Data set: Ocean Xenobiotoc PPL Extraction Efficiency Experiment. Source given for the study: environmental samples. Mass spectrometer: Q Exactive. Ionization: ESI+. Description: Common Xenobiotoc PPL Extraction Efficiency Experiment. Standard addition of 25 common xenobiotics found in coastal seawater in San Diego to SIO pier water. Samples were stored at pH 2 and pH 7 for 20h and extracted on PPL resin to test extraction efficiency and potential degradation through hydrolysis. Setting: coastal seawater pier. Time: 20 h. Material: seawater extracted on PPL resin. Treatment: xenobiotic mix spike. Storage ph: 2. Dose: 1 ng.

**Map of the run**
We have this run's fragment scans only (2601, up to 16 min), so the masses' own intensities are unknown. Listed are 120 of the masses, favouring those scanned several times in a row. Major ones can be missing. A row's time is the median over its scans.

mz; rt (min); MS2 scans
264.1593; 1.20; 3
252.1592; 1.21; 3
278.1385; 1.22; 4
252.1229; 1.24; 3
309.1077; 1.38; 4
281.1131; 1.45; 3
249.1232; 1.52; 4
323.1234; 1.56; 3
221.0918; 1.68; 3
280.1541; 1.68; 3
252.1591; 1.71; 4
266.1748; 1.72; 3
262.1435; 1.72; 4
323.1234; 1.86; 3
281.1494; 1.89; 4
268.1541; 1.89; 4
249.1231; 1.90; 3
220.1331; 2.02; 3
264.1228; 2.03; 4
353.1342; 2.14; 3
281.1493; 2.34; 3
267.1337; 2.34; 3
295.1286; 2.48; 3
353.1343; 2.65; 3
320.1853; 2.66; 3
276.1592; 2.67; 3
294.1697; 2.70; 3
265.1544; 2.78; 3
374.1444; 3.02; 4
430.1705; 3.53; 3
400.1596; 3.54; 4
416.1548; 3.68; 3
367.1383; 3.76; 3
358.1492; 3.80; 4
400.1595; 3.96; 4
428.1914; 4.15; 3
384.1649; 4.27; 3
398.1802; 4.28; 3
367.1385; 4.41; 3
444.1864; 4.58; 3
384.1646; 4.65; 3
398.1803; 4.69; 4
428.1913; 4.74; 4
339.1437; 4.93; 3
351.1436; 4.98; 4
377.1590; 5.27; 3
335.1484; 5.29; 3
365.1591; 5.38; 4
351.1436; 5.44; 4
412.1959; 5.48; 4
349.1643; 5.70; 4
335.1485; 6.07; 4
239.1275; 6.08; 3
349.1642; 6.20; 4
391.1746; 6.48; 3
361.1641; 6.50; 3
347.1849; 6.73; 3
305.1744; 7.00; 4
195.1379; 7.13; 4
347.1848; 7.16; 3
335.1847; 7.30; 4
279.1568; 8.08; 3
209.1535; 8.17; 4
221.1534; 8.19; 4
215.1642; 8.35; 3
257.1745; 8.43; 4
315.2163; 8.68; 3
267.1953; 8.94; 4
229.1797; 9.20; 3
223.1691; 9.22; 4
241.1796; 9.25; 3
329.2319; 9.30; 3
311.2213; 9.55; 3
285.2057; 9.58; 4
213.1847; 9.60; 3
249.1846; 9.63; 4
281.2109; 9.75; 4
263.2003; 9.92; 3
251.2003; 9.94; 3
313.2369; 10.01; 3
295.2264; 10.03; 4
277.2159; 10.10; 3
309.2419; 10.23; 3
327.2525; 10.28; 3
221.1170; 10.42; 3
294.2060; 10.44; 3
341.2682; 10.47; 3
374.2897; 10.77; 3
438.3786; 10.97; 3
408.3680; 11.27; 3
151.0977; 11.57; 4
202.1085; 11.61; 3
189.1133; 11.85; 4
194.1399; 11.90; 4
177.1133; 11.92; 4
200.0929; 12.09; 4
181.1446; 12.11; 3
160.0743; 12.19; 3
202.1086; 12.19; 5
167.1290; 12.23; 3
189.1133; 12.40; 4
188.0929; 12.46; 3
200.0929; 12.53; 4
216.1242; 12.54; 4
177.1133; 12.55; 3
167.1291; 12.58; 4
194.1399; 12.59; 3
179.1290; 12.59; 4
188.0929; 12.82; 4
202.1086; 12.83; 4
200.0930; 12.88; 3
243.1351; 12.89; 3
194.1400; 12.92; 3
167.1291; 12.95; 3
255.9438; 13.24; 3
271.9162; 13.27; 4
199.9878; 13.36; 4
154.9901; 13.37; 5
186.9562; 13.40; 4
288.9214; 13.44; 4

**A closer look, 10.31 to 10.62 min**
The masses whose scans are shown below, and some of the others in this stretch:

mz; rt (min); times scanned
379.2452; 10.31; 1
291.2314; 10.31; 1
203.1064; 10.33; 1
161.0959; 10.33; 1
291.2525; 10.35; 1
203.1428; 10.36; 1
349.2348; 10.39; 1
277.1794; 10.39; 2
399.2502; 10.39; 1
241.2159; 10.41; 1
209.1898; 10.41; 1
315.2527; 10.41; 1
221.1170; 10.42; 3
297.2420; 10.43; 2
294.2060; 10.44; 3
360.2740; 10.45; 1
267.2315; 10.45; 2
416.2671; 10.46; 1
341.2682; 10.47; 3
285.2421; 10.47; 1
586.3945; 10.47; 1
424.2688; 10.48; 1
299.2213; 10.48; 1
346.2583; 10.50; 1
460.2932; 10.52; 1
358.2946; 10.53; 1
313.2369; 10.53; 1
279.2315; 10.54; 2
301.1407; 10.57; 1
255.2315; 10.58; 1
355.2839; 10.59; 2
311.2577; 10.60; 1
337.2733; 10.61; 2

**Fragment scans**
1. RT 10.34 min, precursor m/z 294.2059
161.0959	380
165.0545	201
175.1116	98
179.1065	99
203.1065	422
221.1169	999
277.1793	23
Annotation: The ion is C17H28NO3+. Estimated probability 1.00.
Peak assignments:
m/z 161.0959 C11H13O+
m/z 165.0545 C9H9O3+
m/z 175.1116 C12H15O+
m/z 179.1065 C11H15O2+
m/z 221.1169 C13H17O3+ (C4H11N lost)

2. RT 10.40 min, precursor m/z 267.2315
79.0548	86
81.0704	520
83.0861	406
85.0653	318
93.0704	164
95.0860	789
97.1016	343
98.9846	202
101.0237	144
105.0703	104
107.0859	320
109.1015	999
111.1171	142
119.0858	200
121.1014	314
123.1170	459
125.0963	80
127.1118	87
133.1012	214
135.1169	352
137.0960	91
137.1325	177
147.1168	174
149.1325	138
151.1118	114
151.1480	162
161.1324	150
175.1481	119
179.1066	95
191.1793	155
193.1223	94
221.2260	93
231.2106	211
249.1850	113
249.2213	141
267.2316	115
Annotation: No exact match. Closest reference: FA 20:2 ([M+H]+ 309.2788), shifted by -42.0470 (-C3H6). Likely C17H30O2, observed as [M+H]+. Reads as C3H6 fewer (shorter chain). The formula is firmer than the structure.
Peak assignments:
m/z 79.0548 C6H7+
m/z 81.0704 C6H9+
m/z 83.0861 C6H11+
m/z 85.0653 C5H9O+
m/z 93.0704 C7H9+
m/z 95.0860 C7H11+
m/z 97.1016 C7H13+
m/z 105.0703 C8H9+
m/z 107.0859 C8H11+
m/z 109.1015 C8H13+
m/z 111.1171 C8H15+
m/z 119.0858 C9H11+
m/z 123.1170 C9H15+
m/z 135.1169 C10H15+
m/z 137.0960 C9H13O+
m/z 137.1325 C10H17+
m/z 149.1325 C11H17+
m/z 151.1118 C10H15O+
m/z 151.1480 C11H19+
m/z 191.1793 C14H23+ (C3H8O2 lost)
m/z 231.2106 C17H27+ (2 H2O lost)
m/z 249.2213 C17H29O+ (H2O lost)
m/z 267.2316 C17H31O2+ precursor

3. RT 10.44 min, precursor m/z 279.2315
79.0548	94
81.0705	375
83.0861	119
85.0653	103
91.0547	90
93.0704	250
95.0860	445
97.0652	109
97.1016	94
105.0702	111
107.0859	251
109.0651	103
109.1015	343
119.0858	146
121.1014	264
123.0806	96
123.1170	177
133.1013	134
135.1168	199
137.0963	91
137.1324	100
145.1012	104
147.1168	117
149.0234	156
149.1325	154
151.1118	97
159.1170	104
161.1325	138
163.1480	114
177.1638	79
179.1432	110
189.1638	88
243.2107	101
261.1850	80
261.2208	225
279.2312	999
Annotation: The ion is C18H31O2+. Estimated probability 1.00. Likely class: Fatty Acyls.
Peak assignments:
m/z 79.0548 C6H7+
m/z 81.0705 C6H9+
m/z 83.0861 C6H11+
m/z 85.0653 C5H9O+
m/z 91.0547 C7H7+
m/z 93.0704 C7H9+
m/z 95.0860 C7H11+
m/z 97.0652 C6H9O+
m/z 97.1016 C7H13+
m/z 105.0702 C8H9+
m/z 107.0859 C8H11+
m/z 109.0651 C7H9O+
m/z 109.1015 C8H13+
m/z 119.0858 C9H11+
m/z 123.0806 C8H11O+
m/z 123.1170 C9H15+
m/z 135.1168 C10H15+
m/z 137.0963 C9H13O+
m/z 137.1324 C10H17+
m/z 145.1012 C11H13+
m/z 147.1168 C11H15+
m/z 149.1325 C11H17+
m/z 151.1118 C10H15O+
m/z 161.1325 C12H17+
m/z 163.1480 C12H19+
m/z 177.1638 C13H21+
m/z 179.1432 C12H19O+
m/z 189.1638 C14H21+ (C4H10O2 lost)
m/z 243.2107 C18H27+ (2 H2O lost)
m/z 279.2312 C18H31O2+ precursor

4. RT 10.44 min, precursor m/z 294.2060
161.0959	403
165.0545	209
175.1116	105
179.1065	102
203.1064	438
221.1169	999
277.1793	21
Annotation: The ion is C17H28NO3+. Estimated probability 1.00.
Peak assignments:
m/z 161.0959 C11H13O+
m/z 165.0545 C9H9O3+
m/z 175.1116 C12H15O+
m/z 179.1065 C11H15O2+
m/z 221.1169 C13H17O3+ (C4H11N lost)

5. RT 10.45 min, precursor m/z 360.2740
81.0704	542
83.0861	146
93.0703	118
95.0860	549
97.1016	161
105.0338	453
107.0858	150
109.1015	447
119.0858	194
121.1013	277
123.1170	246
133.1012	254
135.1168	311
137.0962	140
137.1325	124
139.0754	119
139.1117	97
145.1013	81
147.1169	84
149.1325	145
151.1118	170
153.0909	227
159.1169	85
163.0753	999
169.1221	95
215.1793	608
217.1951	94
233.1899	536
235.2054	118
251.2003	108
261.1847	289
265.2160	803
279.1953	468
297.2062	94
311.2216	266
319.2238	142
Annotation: Likely formula C19H34O5 ([M+NH4]+, ion C19H38NO5+). Estimated probability 0.98.
Peak assignments:
m/z 81.0704 C6H9+
m/z 83.0861 C6H11+
m/z 93.0703 C7H9+
m/z 95.0860 C7H11+
m/z 97.1016 C7H13+
m/z 105.0338 C7H5O+
m/z 107.0858 C8H11+
m/z 109.1015 C8H13+
m/z 119.0858 C9H11+
m/z 123.1170 C9H15+
m/z 135.1168 C10H15+
m/z 137.0962 C9H13O+
m/z 137.1325 C10H17+
m/z 139.0754 C8H11O2+
m/z 139.1117 C9H15O+
m/z 145.1013 C11H13+
m/z 147.1169 C11H15+
m/z 149.1325 C11H17+
m/z 151.1118 C10H15O+
m/z 153.0909 C9H13O2+
m/z 159.1169 C12H15+
m/z 163.0753 C10H11O2+
m/z 169.1221 C10H17O2+
m/z 215.1793 C16H23+
m/z 217.1951 C16H25+
m/z 233.1899 C16H25O+
m/z 235.2054 C16H27O+
m/z 251.2003 C16H27O2+
m/z 261.1847 C17H25O2+
m/z 265.2160 C17H29O2+
m/z 279.1953 C17H27O3+
m/z 297.2062 C17H29O4+
m/z 311.2216 C18H31O4+

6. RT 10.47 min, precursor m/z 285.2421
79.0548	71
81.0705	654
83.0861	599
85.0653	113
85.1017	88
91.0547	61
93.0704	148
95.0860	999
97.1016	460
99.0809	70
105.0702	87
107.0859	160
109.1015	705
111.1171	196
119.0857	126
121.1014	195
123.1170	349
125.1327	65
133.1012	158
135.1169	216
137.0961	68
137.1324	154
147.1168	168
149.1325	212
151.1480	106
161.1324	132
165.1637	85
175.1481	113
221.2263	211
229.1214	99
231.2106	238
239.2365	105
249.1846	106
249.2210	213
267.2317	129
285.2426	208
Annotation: Level 3: related to the [M+H]+ ion of 8-hydroxy-8-(3-octyloxiran-2-yl)octanoic acid, CCCCCCCCC1OC1C(O)CCCCCCC(=O)O, with -CH2O (-30.0106 Da). So [M+H]+ of C17H32O3. The scaffold is a hypothesis.
Peak assignments:
m/z 79.0548 C6H7+
m/z 81.0705 C6H9+
m/z 83.0861 C6H11+
m/z 85.0653 C5H9O+
m/z 91.0547 C7H7+
m/z 93.0704 C7H9+
m/z 95.0860 C7H11+
m/z 97.1016 C7H13+
m/z 105.0702 C8H9+
m/z 107.0859 C8H11+
m/z 109.1015 C8H13+
m/z 111.1171 C8H15+
m/z 119.0857 C9H11+
m/z 123.1170 C9H15+
m/z 125.1327 C9H17+
m/z 135.1169 C10H15+
m/z 137.0961 C9H13O+
m/z 137.1324 C10H17+
m/z 147.1168 C11H15+
m/z 149.1325 C11H17+
m/z 151.1480 C11H19+
m/z 221.2263 C16H29+ (CH2O2 + H2O lost)
m/z 231.2106 C17H27+ (3 H2O lost)
m/z 249.2210 C17H29O+ (2 H2O lost)
m/z 285.2426 C17H33O3+ precursor

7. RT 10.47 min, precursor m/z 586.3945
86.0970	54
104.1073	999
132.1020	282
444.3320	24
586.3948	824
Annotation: Tentative composition C31H56NO9+. This ion alone may not settle the call. Estimated probability 0.87.
Peak assignments:
m/z 86.0970 C5H12N+
m/z 104.1073 C5H14NO+
m/z 132.1020 C6H14NO2+
m/z 586.3948 C31H56NO9+ precursor

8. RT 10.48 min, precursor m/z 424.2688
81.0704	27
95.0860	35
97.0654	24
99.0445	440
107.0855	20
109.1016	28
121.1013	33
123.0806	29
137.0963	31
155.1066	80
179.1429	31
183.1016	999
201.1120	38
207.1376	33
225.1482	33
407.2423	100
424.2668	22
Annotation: Likely formula C23H34O6 ([M+NH4]+, ion C23H38NO6+). Estimated probability 0.90.
Peak assignments:
m/z 99.0445 C5H7O2+
m/z 155.1066 C9H15O2+
m/z 183.1016 C10H15O3+
m/z 424.2668 C23H38NO6+ precursor

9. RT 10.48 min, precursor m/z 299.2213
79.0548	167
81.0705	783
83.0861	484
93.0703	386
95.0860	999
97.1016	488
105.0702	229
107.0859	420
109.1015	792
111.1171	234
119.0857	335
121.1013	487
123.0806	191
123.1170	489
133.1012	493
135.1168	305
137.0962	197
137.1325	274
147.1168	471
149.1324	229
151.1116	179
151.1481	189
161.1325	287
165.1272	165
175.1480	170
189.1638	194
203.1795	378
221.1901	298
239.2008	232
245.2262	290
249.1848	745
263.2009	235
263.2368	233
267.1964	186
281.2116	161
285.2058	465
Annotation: The ion is C17H31O4+. Estimated probability 1.00.
Peak assignments:
m/z 79.0548 C6H7+
m/z 81.0705 C6H9+
m/z 83.0861 C6H11+
m/z 93.0703 C7H9+
m/z 95.0860 C7H11+
m/z 97.1016 C7H13+
m/z 105.0702 C8H9+
m/z 107.0859 C8H11+
m/z 109.1015 C8H13+
m/z 111.1171 C8H15+
m/z 119.0857 C9H11+
m/z 123.0806 C8H11O+
m/z 123.1170 C9H15+
m/z 135.1168 C10H15+
m/z 137.0962 C9H13O+
m/z 137.1325 C10H17+
m/z 147.1168 C11H15+
m/z 149.1324 C11H17+
m/z 151.1116 C10H15O+
m/z 151.1481 C11H19+
m/z 161.1325 C12H17+
m/z 165.1272 C11H17O+
m/z 189.1638 C14H21+
m/z 203.1795 C15H23+
m/z 221.1901 C15H25O+ (C2H6O3 lost)
m/z 239.2008 C15H27O2+ (C2H4O2 lost)
m/z 249.1848 C16H25O2+
m/z 263.2009 C17H27O2+ (2 H2O lost)
m/z 267.1964 C16H27O3+ (CH4O lost)
m/z 281.2116 C17H29O3+ (H2O lost)
m/z 285.2058 C16H29O4+ (CH2 lost)

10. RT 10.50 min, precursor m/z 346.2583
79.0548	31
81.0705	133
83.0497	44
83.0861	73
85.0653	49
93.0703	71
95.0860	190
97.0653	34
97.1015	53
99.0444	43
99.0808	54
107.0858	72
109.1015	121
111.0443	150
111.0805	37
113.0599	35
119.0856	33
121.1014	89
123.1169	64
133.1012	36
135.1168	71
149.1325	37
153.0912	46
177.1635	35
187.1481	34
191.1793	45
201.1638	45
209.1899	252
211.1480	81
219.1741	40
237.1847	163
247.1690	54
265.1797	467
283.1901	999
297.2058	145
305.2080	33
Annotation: Likely formula C18H32O5 ([M+NH4]+, ion C18H36NO5+). Estimated probability 0.98.
Peak assignments:
m/z 81.0705 C6H9+
m/z 83.0497 C5H7O+
m/z 83.0861 C6H11+
m/z 85.0653 C5H9O+
m/z 93.0703 C7H9+
m/z 95.0860 C7H11+
m/z 97.1015 C7H13+
m/z 99.0444 C5H7O2+
m/z 99.0808 C6H11O+
m/z 107.0858 C8H11+
m/z 109.1015 C8H13+
m/z 111.0443 C6H7O2+
m/z 123.1169 C9H15+
m/z 135.1168 C10H15+
m/z 153.0912 C9H13O2+
m/z 201.1638 C15H21+
m/z 209.1899 C14H25O+
m/z 237.1847 C15H25O2+
m/z 247.1690 C16H23O2+
m/z 265.1797 C16H25O3+
m/z 283.1901 C16H27O4+
m/z 297.2058 C17H29O4+

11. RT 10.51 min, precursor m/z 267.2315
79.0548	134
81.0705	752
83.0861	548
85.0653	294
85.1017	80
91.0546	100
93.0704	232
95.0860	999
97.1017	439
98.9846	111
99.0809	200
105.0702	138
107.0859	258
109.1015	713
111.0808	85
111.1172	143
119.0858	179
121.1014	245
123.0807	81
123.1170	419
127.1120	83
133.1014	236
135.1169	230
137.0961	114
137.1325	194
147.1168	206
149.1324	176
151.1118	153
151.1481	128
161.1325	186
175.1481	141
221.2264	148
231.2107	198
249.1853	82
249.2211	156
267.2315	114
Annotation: Elutes with scan 6, and the two masses fit one molecule, C17H32O3, as [M+H]+ there and [M+H-H2O]+ here. The ion is then C17H31O2+.
Peak assignments:
m/z 79.0548 C6H7+
m/z 81.0705 C6H9+
m/z 83.0861 C6H11+
m/z 85.0653 C5H9O+
m/z 85.1017 C6H13+
m/z 91.0546 C7H7+
m/z 93.0704 C7H9+
m/z 95.0860 C7H11+
m/z 97.1017 C7H13+
m/z 99.0809 C6H11O+
m/z 105.0702 C8H9+
m/z 107.0859 C8H11+
m/z 109.1015 C8H13+
m/z 111.0808 C7H11O+
m/z 111.1172 C8H15+
m/z 119.0858 C9H11+
m/z 123.0807 C8H11O+
m/z 123.1170 C9H15+
m/z 127.1120 C8H15O+
m/z 135.1169 C10H15+
m/z 137.0961 C9H13O+
m/z 137.1325 C10H17+
m/z 149.1324 C11H17+
m/z 151.1118 C10H15O+
m/z 151.1481 C11H19+
m/z 221.2264 C16H29+ (CH2O2 lost)
m/z 231.2107 C17H27+ (2 H2O lost)
m/z 249.2211 C17H29O+ (H2O lost)
m/z 267.2315 C17H31O2+ precursor

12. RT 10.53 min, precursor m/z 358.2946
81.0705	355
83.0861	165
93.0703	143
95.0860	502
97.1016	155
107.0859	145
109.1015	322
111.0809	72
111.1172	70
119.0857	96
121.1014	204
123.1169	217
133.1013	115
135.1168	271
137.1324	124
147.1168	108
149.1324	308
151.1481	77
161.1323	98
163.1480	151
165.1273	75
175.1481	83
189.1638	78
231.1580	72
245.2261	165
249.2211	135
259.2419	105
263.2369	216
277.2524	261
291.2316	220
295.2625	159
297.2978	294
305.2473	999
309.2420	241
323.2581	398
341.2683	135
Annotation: Likely formula C20H36O4 ([M+NH4]+, ion C20H40NO4+). Estimated probability 0.95.
Peak assignments:
m/z 81.0705 C6H9+
m/z 83.0861 C6H11+
m/z 93.0703 C7H9+
m/z 95.0860 C7H11+
m/z 97.1016 C7H13+
m/z 107.0859 C8H11+
m/z 109.1015 C8H13+
m/z 111.0809 C7H11O+
m/z 111.1172 C8H15+
m/z 119.0857 C9H11+
m/z 123.1169 C9H15+
m/z 135.1168 C10H15+
m/z 137.1324 C10H17+
m/z 147.1168 C11H15+
m/z 149.1324 C11H17+
m/z 151.1481 C11H19+
m/z 161.1323 C12H17+
m/z 163.1480 C12H19+
m/z 165.1273 C11H17O+
m/z 175.1481 C13H19+
m/z 189.1638 C14H21+
m/z 245.2261 C18H29+
m/z 249.2211 C17H29O+
m/z 259.2419 C19H31+
m/z 263.2369 C18H31O+
m/z 277.2524 C19H33O+
m/z 291.2316 C19H31O2+
m/z 305.2473 C20H33O2+ (2 H2O + NH3 lost)
m/z 323.2581 C20H35O3+ (H2O + NH3 lost)

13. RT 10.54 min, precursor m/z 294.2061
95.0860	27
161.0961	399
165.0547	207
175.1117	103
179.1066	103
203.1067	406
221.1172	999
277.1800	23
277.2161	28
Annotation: The ion is C17H28NO3+. Estimated probability 1.00. Likely class: Benzene and substituted derivatives.
Peak assignments:
m/z 161.0961 C11H13O+
m/z 165.0547 C9H9O3+
m/z 175.1117 C12H15O+
m/z 179.1066 C11H15O2+
m/z 221.1172 C13H17O3+ (C4H11N lost)

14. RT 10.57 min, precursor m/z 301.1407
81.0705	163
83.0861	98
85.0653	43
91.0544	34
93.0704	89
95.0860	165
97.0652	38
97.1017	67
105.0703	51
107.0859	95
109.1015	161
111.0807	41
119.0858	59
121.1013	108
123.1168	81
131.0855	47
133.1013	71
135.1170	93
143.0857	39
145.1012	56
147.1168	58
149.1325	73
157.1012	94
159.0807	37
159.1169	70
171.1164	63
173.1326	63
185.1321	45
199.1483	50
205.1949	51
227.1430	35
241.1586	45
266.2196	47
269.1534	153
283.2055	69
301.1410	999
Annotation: Likely formula C16H22O4 ([M+Na]+, ion C16H22NaO4+). Estimated probability 0.92.
Peak assignments:
m/z 81.0705 C6H9+
m/z 83.0861 C6H11+
m/z 85.0653 C5H9O+
m/z 91.0544 C7H7+
m/z 93.0704 C7H9+
m/z 95.0860 C7H11+
m/z 97.0652 C6H9O+
m/z 97.1017 C7H13+
m/z 105.0703 C8H9+
m/z 107.0859 C8H11+
m/z 109.1015 C8H13+
m/z 111.0807 C7H11O+
m/z 119.0858 C9H11+
m/z 123.1168 C9H15+
m/z 131.0855 C10H11+
m/z 135.1170 C10H15+
m/z 143.0857 C11H11+
m/z 145.1012 C11H13+
m/z 147.1168 C11H15+
m/z 149.1325 C11H17+
m/z 157.1012 C12H13+
m/z 159.0807 C11H11O+
m/z 159.1169 C12H15+
m/z 171.1164 C13H15+
m/z 173.1326 C13H17+
m/z 185.1321 C14H17+
m/z 199.1483 C15H19+
m/z 227.1430 C16H19O+
m/z 301.1410 C16H22NaO4+ precursor

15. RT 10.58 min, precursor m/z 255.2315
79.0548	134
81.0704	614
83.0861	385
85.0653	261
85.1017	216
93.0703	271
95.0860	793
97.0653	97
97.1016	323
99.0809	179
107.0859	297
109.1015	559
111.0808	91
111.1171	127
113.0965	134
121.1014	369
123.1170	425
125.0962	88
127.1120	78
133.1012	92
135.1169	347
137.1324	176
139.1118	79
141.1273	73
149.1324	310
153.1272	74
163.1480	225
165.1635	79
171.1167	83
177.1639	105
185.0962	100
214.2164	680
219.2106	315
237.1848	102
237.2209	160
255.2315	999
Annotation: The ion is C16H31O2+. Estimated probability 1.00.
Peak assignments:
m/z 79.0548 C6H7+
m/z 81.0704 C6H9+
m/z 83.0861 C6H11+
m/z 85.0653 C5H9O+
m/z 85.1017 C6H13+
m/z 93.0703 C7H9+
m/z 95.0860 C7H11+
m/z 97.0653 C6H9O+
m/z 97.1016 C7H13+
m/z 99.0809 C6H11O+
m/z 107.0859 C8H11+
m/z 109.1015 C8H13+
m/z 111.0808 C7H11O+
m/z 111.1171 C8H15+
m/z 113.0965 C7H13O+
m/z 123.1170 C9H15+
m/z 125.0962 C8H13O+
m/z 127.1120 C8H15O+
m/z 135.1169 C10H15+
m/z 137.1324 C10H17+
m/z 139.1118 C9H15O+
m/z 141.1273 C9H17O+
m/z 153.1272 C10H17O+
m/z 165.1635 C12H21+ (C4H10O2 lost)
m/z 177.1639 C13H21+
m/z 219.2106 C16H27+ (2 H2O lost)
m/z 255.2315 C16H31O2+ precursor

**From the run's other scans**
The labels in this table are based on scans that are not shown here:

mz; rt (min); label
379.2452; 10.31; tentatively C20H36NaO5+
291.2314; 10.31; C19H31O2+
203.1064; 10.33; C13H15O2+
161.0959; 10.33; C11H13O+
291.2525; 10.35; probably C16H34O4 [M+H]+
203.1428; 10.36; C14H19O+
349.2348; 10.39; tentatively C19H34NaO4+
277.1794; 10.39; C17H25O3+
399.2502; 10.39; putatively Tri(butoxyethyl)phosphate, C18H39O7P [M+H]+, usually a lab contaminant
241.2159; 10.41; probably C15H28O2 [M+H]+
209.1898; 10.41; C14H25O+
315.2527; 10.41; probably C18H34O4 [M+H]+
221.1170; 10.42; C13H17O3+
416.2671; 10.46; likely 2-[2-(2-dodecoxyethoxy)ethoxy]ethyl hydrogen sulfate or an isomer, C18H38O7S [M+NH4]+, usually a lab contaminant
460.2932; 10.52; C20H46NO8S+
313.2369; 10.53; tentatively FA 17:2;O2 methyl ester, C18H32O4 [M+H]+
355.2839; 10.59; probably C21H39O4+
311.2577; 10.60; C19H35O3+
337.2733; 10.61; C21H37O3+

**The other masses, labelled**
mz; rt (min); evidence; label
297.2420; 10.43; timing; probably [M+H-H2O]+ of the molecule that gives 315.2527 (C18H34O4)
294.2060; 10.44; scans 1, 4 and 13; C17H28NO3+
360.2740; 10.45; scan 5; probably C19H34O5 [M+NH4]+
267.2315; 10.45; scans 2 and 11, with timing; probably [M+H-H2O]+ of the molecule that gives 285.2421 (C17H32O3)
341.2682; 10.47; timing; probably [M+H]+ of the molecule that gives 358.2946 (C20H36O4)
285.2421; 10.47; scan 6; probably C17H32O3 [M+H]+
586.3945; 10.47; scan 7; tentatively C31H56NO9+
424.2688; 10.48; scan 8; probably C23H34O6 [M+NH4]+
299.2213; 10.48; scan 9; C17H31O4+
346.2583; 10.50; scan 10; probably C18H32O5 [M+NH4]+
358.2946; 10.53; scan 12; probably C20H36O4 [M+NH4]+
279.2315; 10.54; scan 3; C18H31O2+
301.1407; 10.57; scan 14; probably C16H22O4 [M+Na]+
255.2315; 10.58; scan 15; C16H31O2+

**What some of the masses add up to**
- At 10.41 min, 2 masses probably come from one molecule, C18H34O4: 315.2527 [M+H]+ and 297.2420 [M+H-H2O]+.
- At 10.47 min, 2 masses probably come from one molecule, C17H32O3: 285.2421 [M+H]+ and 267.2315 [M+H-H2O]+.
- At 10.53 min, 2 masses probably come from one molecule, C20H36O4: 358.2946 [M+NH4]+ and 341.2682 [M+H]+.